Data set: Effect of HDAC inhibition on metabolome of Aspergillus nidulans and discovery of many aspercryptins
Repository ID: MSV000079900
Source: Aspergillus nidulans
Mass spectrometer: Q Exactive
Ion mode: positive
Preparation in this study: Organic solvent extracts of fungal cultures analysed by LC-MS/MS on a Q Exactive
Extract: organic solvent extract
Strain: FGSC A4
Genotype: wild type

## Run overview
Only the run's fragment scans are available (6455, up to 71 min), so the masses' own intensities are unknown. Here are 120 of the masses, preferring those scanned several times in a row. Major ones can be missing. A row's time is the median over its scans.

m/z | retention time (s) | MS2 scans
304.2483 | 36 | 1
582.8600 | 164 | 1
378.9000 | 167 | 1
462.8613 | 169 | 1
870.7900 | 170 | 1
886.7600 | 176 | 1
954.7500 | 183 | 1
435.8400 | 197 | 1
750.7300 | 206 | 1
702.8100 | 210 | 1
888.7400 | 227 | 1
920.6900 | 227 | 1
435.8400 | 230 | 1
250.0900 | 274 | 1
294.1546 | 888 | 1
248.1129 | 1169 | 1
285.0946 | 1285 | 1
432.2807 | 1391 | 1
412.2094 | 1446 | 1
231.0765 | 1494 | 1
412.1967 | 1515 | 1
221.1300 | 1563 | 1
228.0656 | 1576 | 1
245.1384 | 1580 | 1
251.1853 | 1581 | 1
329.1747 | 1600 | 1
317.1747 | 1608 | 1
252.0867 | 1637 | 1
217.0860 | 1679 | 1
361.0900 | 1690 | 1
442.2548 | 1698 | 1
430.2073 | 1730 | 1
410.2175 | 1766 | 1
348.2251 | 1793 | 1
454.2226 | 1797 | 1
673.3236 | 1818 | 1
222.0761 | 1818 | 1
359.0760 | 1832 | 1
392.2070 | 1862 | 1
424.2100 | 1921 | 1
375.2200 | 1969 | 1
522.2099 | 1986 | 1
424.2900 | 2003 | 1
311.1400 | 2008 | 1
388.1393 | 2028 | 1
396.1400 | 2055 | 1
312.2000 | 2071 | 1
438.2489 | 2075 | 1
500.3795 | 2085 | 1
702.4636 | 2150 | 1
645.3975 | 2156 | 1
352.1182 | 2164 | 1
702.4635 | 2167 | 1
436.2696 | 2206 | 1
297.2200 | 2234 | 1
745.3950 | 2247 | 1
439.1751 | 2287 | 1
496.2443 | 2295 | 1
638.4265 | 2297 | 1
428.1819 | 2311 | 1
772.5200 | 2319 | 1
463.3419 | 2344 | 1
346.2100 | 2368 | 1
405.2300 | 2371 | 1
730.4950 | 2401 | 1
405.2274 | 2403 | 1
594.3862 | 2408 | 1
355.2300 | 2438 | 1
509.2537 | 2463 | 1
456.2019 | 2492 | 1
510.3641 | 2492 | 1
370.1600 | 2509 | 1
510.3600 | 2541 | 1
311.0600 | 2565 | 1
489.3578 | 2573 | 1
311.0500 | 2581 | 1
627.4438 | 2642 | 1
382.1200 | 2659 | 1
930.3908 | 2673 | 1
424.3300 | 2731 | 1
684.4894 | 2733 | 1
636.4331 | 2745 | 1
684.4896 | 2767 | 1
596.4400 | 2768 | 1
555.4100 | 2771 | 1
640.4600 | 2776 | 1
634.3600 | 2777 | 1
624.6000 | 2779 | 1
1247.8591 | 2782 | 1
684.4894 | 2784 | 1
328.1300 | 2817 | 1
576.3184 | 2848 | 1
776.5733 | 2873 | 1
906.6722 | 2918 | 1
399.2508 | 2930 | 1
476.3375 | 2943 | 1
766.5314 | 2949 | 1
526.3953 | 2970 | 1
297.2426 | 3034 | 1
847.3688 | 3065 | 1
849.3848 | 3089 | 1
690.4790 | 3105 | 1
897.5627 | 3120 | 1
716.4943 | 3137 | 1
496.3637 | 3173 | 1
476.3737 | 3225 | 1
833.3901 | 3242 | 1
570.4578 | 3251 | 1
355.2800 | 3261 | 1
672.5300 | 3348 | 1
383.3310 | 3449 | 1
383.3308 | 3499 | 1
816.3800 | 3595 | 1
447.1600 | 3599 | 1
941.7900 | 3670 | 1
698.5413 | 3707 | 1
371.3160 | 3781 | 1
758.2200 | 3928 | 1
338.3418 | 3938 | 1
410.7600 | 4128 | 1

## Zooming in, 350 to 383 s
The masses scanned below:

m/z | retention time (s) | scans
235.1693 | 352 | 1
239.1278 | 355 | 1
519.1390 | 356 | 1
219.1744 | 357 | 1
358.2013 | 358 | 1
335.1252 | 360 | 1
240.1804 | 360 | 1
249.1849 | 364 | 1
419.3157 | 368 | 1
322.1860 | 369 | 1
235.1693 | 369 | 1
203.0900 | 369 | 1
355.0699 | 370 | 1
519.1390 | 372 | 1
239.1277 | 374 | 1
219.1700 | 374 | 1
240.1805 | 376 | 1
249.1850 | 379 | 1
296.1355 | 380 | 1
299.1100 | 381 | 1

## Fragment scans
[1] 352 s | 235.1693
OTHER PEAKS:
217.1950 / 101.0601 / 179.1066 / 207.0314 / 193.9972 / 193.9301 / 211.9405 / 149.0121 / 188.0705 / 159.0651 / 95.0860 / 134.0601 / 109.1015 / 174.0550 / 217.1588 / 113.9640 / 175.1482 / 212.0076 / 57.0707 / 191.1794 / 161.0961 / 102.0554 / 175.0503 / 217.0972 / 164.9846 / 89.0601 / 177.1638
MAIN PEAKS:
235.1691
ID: Ion formula C15H23O2+; adduct and structure open.

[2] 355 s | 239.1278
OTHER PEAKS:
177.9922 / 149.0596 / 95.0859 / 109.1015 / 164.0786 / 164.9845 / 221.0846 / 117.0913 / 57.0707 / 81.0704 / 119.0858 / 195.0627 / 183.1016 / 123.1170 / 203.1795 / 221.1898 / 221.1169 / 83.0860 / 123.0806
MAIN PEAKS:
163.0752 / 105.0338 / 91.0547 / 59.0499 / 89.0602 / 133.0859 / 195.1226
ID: Likely formula C13H18O4 ([M+H]+, ion C13H19O4+).
Peak assignments: 59.0499 = C3H7O+ | 89.0602 = C4H9O2+ | 91.0547 = C7H7+ | 95.0859 = C7H11+ | 105.0338 = C7H5O+ | 109.1015 = C8H13+ | 133.0859 = C6H13O3+ | 149.0596 = C9H9O2+ (C4H10O2 lost) | 163.0752 = C10H11O2+ (C3H8O2 lost)

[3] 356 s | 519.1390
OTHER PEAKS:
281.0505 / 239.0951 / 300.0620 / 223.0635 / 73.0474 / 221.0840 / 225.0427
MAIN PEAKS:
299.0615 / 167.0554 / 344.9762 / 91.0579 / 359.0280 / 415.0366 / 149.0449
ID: Likely siloxane background ion.

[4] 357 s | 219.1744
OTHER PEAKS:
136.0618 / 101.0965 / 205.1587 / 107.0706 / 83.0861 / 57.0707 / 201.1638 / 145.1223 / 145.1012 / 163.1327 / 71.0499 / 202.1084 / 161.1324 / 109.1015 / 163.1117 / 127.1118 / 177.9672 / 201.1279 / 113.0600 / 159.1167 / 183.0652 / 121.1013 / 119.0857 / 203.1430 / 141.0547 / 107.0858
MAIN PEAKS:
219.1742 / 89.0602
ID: Ion formula C15H23O+; adduct and structure open.

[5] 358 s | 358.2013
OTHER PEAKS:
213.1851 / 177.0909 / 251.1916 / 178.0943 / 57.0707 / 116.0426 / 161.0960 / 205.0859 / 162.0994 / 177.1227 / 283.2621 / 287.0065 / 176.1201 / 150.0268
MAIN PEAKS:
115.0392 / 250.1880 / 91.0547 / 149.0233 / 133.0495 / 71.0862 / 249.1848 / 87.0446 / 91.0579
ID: Likely formula C21H24O4 ([M+NH4]+, ion C21H28NO4+).
Peak assignments: 57.0707 = C4H9+ | 71.0862 = C5H11+ | 87.0446 = C4H7O2+ | 91.0547 = C7H7+ | 115.0392 = C5H7O3+ | 133.0495 = C5H9O4+ | 149.0233 = C8H5O3+ | 161.0960 = C11H13O+ | 177.0909 = C11H13O2+ | 205.0859 = C12H13O3+ | 249.1848 = C16H25O2+

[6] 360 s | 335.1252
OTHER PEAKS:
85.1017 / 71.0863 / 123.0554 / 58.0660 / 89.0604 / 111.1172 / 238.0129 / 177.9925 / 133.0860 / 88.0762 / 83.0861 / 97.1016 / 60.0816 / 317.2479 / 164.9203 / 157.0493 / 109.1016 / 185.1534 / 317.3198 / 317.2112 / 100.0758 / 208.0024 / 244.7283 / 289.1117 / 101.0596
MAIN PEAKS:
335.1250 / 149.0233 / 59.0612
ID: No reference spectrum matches. No confident formula. By mass alone: 111.1172 C8H15+, 89.0604 C4H9O2+, 85.1017 C6H13+, 71.0863 C5H11+, 59.0612 C2H7N2+, 58.0660 C3H8N+.

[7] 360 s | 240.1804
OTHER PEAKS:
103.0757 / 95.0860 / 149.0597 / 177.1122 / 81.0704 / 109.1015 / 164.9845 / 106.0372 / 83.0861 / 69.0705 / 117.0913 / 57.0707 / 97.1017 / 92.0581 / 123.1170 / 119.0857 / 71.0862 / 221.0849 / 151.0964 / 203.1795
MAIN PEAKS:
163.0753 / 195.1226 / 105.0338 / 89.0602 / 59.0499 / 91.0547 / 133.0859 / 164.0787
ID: Ion formula probably C10H26NO5+. This spectrum alone may not be enough to confirm it.

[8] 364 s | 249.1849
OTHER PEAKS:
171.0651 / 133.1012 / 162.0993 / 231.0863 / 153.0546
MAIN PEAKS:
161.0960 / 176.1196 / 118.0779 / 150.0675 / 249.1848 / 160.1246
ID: Ion formula C16H25O2+; adduct and structure open.
Peak assignments: 118.0779 = C9H10+• | 133.1012 = C10H13+ | 150.0675 = C9H10O2+• | 160.1246 = C12H16+• | 161.0960 = C11H13O+ (C5H12O lost) | 176.1196 = C12H16O+• | 249.1848 = C16H25O2+ (precursor)

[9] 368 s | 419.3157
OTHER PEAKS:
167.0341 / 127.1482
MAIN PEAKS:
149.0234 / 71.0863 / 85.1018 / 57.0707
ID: Likely formula C26H42O4 ([M+H]+, ion C26H43O4+).
Peak assignments: 57.0707 = C4H9+ | 71.0863 = C5H11+ | 85.1018 = C6H13+ | 127.1482 = C9H19+ | 149.0234 = C8H5O3+ | 167.0341 = C8H7O4+

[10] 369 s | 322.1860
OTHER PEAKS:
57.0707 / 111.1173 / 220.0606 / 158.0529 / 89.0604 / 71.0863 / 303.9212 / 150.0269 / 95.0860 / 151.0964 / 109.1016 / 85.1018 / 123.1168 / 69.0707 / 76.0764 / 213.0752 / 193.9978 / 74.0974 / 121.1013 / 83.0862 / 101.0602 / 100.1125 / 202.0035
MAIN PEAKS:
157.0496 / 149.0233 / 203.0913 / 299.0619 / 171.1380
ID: Likely formula C14H24O7 ([M+NH4]+, ion C14H28NO7+).
Peak assignments: 57.0707 = C4H9+ | 71.0863 = C5H11+ | 89.0604 = C4H9O2+ | 111.1173 = C8H15+ | 149.0233 = C8H5O3+ | 157.0496 = C7H9O4+ | 171.1380 = C10H19O2+ | 203.0913 = C9H15O5+
Chance of each structure for C14H24O7 [M+NH4]+: CCCCOC(=O)CC(O)(CC(=O)OCC)C(=O)OCC: 14% | triethyl 2-ethoxypropane-1,2,3-tricarboxylate, CCOC(=O)CC(CC(=O)OCC)(OCC)C(=O)OCC: 7% | diethyl 2-(diethoxymethyl)-3-formylbutanedioate, CCOC(=O)C(C=O)C(C(=O)OCC)C(OCC)OCC: 5% | not listed: 74%

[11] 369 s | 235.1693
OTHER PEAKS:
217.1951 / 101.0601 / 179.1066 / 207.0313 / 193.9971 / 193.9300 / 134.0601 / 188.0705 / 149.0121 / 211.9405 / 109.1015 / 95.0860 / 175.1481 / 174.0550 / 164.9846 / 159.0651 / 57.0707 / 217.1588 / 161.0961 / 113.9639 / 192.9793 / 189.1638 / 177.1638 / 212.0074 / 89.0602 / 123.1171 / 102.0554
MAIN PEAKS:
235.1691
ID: Ion formula C15H23O2+; adduct and structure open.

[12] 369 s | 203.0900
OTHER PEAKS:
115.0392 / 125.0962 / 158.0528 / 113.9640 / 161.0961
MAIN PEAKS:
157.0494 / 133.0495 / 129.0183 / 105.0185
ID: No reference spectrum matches. No confident formula. Losses from the precursor: C2H6O to 157.0494. By mass alone: 105.0185 C3H5O4+.

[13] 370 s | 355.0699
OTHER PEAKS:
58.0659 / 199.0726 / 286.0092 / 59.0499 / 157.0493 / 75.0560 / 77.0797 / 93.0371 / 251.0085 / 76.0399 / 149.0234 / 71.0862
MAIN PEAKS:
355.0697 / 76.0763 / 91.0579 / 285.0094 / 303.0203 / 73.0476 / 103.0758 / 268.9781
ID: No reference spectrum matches. No confident formula. By mass alone: 103.0758 C5H11O2+, 76.0763 C3H10NO+, 59.0499 C3H7O+, 58.0659 C3H8N+.

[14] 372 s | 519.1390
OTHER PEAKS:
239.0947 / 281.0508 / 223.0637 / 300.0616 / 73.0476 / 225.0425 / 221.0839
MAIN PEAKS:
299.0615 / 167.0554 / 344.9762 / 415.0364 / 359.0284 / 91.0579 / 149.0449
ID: Likely siloxane background ion.

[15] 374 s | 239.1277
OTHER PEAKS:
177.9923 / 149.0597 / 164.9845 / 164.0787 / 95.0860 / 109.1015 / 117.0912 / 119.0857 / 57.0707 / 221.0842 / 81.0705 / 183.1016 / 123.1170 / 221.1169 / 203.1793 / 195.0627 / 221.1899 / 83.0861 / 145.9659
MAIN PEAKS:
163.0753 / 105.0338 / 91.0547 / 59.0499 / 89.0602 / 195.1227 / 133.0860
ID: Likely formula C13H18O4 ([M+H]+, ion C13H19O4+). Likely class: Benzene and substituted derivatives.
Peak assignments: 59.0499 = C3H7O+ | 89.0602 = C4H9O2+ | 91.0547 = C7H7+ | 95.0860 = C7H11+ | 105.0338 = C7H5O+ | 133.0860 = C6H13O3+ | 149.0597 = C9H9O2+ (C4H10O2 lost) | 163.0753 = C10H11O2+ (C3H8O2 lost)

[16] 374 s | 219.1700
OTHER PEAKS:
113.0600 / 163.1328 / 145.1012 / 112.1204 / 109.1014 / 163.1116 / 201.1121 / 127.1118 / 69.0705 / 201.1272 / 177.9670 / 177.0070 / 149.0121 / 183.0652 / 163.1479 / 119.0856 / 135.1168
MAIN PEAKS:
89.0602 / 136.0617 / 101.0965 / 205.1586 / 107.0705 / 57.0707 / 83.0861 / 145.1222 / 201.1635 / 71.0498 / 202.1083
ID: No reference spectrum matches. No confident formula. By mass alone: 163.1328 C8H19O3+, 107.0705 C4H11O3+, 101.0965 C6H13O+, 89.0602 C4H9O2+, 83.0861 C6H11+, 71.0498 C4H7O+, 69.0705 C5H9+, 57.0707 C4H9+. Possible markers: 89.0602 (polyethylene glycol unit).

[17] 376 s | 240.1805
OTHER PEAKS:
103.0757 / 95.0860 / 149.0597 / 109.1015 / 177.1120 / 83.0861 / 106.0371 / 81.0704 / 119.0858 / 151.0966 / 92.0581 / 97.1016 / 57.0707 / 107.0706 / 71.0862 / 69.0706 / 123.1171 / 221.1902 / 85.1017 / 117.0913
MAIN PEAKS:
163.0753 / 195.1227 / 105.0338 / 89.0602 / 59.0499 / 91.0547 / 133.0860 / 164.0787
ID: Ion formula probably C10H26NO5+. This spectrum alone may not be enough to confirm it.

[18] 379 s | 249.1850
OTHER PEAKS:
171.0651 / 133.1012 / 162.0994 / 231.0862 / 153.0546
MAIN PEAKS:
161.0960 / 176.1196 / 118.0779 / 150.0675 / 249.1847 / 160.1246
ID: Ion formula C16H25O2+; adduct and structure open.
Peak assignments: 118.0779 = C9H10+• | 150.0675 = C9H10O2+• | 160.1246 = C12H16+• | 161.0960 = C11H13O+ (C5H12O lost) | 176.1196 = C12H16O+• | 249.1847 = C16H25O2+ (precursor)

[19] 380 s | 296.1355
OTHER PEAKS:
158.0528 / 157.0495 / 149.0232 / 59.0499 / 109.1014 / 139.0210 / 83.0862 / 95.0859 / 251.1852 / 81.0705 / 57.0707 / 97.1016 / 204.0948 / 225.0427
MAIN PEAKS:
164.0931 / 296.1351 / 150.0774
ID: Likely formula C12H17N5O4 ([M+H]+, ion C12H18N5O4+). Likely class: Purine nucleosides.
Peak assignments: 149.0232 = C8H5O3+ | 150.0774 = C6H8N5+ | 157.0495 = C7H9O4+ | 164.0931 = C7H10N5+ | 296.1351 = C12H18N5O4+ (precursor)

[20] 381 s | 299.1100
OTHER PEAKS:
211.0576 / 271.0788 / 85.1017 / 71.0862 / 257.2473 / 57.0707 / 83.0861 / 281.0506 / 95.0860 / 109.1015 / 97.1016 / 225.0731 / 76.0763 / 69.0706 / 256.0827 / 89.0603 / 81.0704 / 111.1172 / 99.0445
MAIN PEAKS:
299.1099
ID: Tentatively Triethyl citrate, CCOC(=O)CC(O)(CC(=O)OCC)C(=O)OCC or a related isomer (C12H20O7, [M+Na]+).
Peak assignments: 57.0707 = C4H9+ | 69.0706 = C5H9+ | 71.0862 = C5H11+ | 81.0704 = C6H9+ | 83.0861 = C6H11+ | 85.1017 = C6H13+ | 89.0603 = C4H9O2+ | 95.0860 = C7H11+ | 97.1016 = C7H13+ | 99.0445 = C5H7O2+ | 109.1015 = C8H13+ | 111.1172 = C8H15+ | 211.0576 = C8H12NaO5+ (C4H8O2 lost) | 225.0731 = C9H14NaO5+ (C3H6O2 lost) | 271.0788 = C10H16NaO7+ (C2H4 lost) | 299.1099 = C12H20NaO7+ (precursor)
Chance of each structure for C12H20O7 [M+Na]+: Triethyl citrate, CCOC(=O)CC(O)(CC(=O)OCC)C(=O)OCC: 43% | not listed: 57%

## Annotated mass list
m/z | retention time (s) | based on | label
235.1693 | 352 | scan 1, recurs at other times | probably C15H23O2+ (perhaps background, or a peak's tail)
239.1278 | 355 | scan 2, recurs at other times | probably C13H18O4 [M+H]+ (perhaps background, or a peak's tail)
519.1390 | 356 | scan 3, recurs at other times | probably a siloxane background ion (perhaps background, or a peak's tail)
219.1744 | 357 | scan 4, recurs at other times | probably C15H23O+ (perhaps background, or a peak's tail)
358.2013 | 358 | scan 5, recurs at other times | probably C21H24O4 [M+NH4]+ (perhaps background, or a peak's tail)
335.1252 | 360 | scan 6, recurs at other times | unlabelled (perhaps background, or a peak's tail)
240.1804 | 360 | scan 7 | tentatively C10H26NO5+
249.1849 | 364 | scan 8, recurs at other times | C16H25O2+ (perhaps background, or a peak's tail)
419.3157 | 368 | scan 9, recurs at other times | probably C26H42O4 [M+H]+ (perhaps background, or a peak's tail)
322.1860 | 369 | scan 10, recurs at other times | probably C14H24O7 [M+NH4]+ (perhaps background, or a peak's tail)
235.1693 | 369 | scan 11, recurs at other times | probably C15H23O2+ (perhaps background, or a peak's tail)
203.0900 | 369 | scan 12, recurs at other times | unlabelled (perhaps background, or a peak's tail)
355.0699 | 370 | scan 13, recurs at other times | unlabelled (perhaps background, or a peak's tail)
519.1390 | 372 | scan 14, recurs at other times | probably a siloxane background ion (perhaps background, or a peak's tail)
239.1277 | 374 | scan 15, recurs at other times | probably C13H18O4 [M+H]+ (perhaps background, or a peak's tail)
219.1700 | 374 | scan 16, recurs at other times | unlabelled (perhaps background, or a peak's tail)
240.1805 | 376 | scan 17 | tentatively C10H26NO5+
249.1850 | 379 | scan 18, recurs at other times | C16H25O2+ (perhaps background, or a peak's tail)
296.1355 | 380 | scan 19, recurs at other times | probably C12H17N5O4 [M+H]+ (perhaps background, or a peak's tail)
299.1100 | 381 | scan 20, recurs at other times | tentatively Triethyl citrate or an isomer, C12H20O7 [M+Na]+, usually a lab contaminant (perhaps background, or a peak's tail)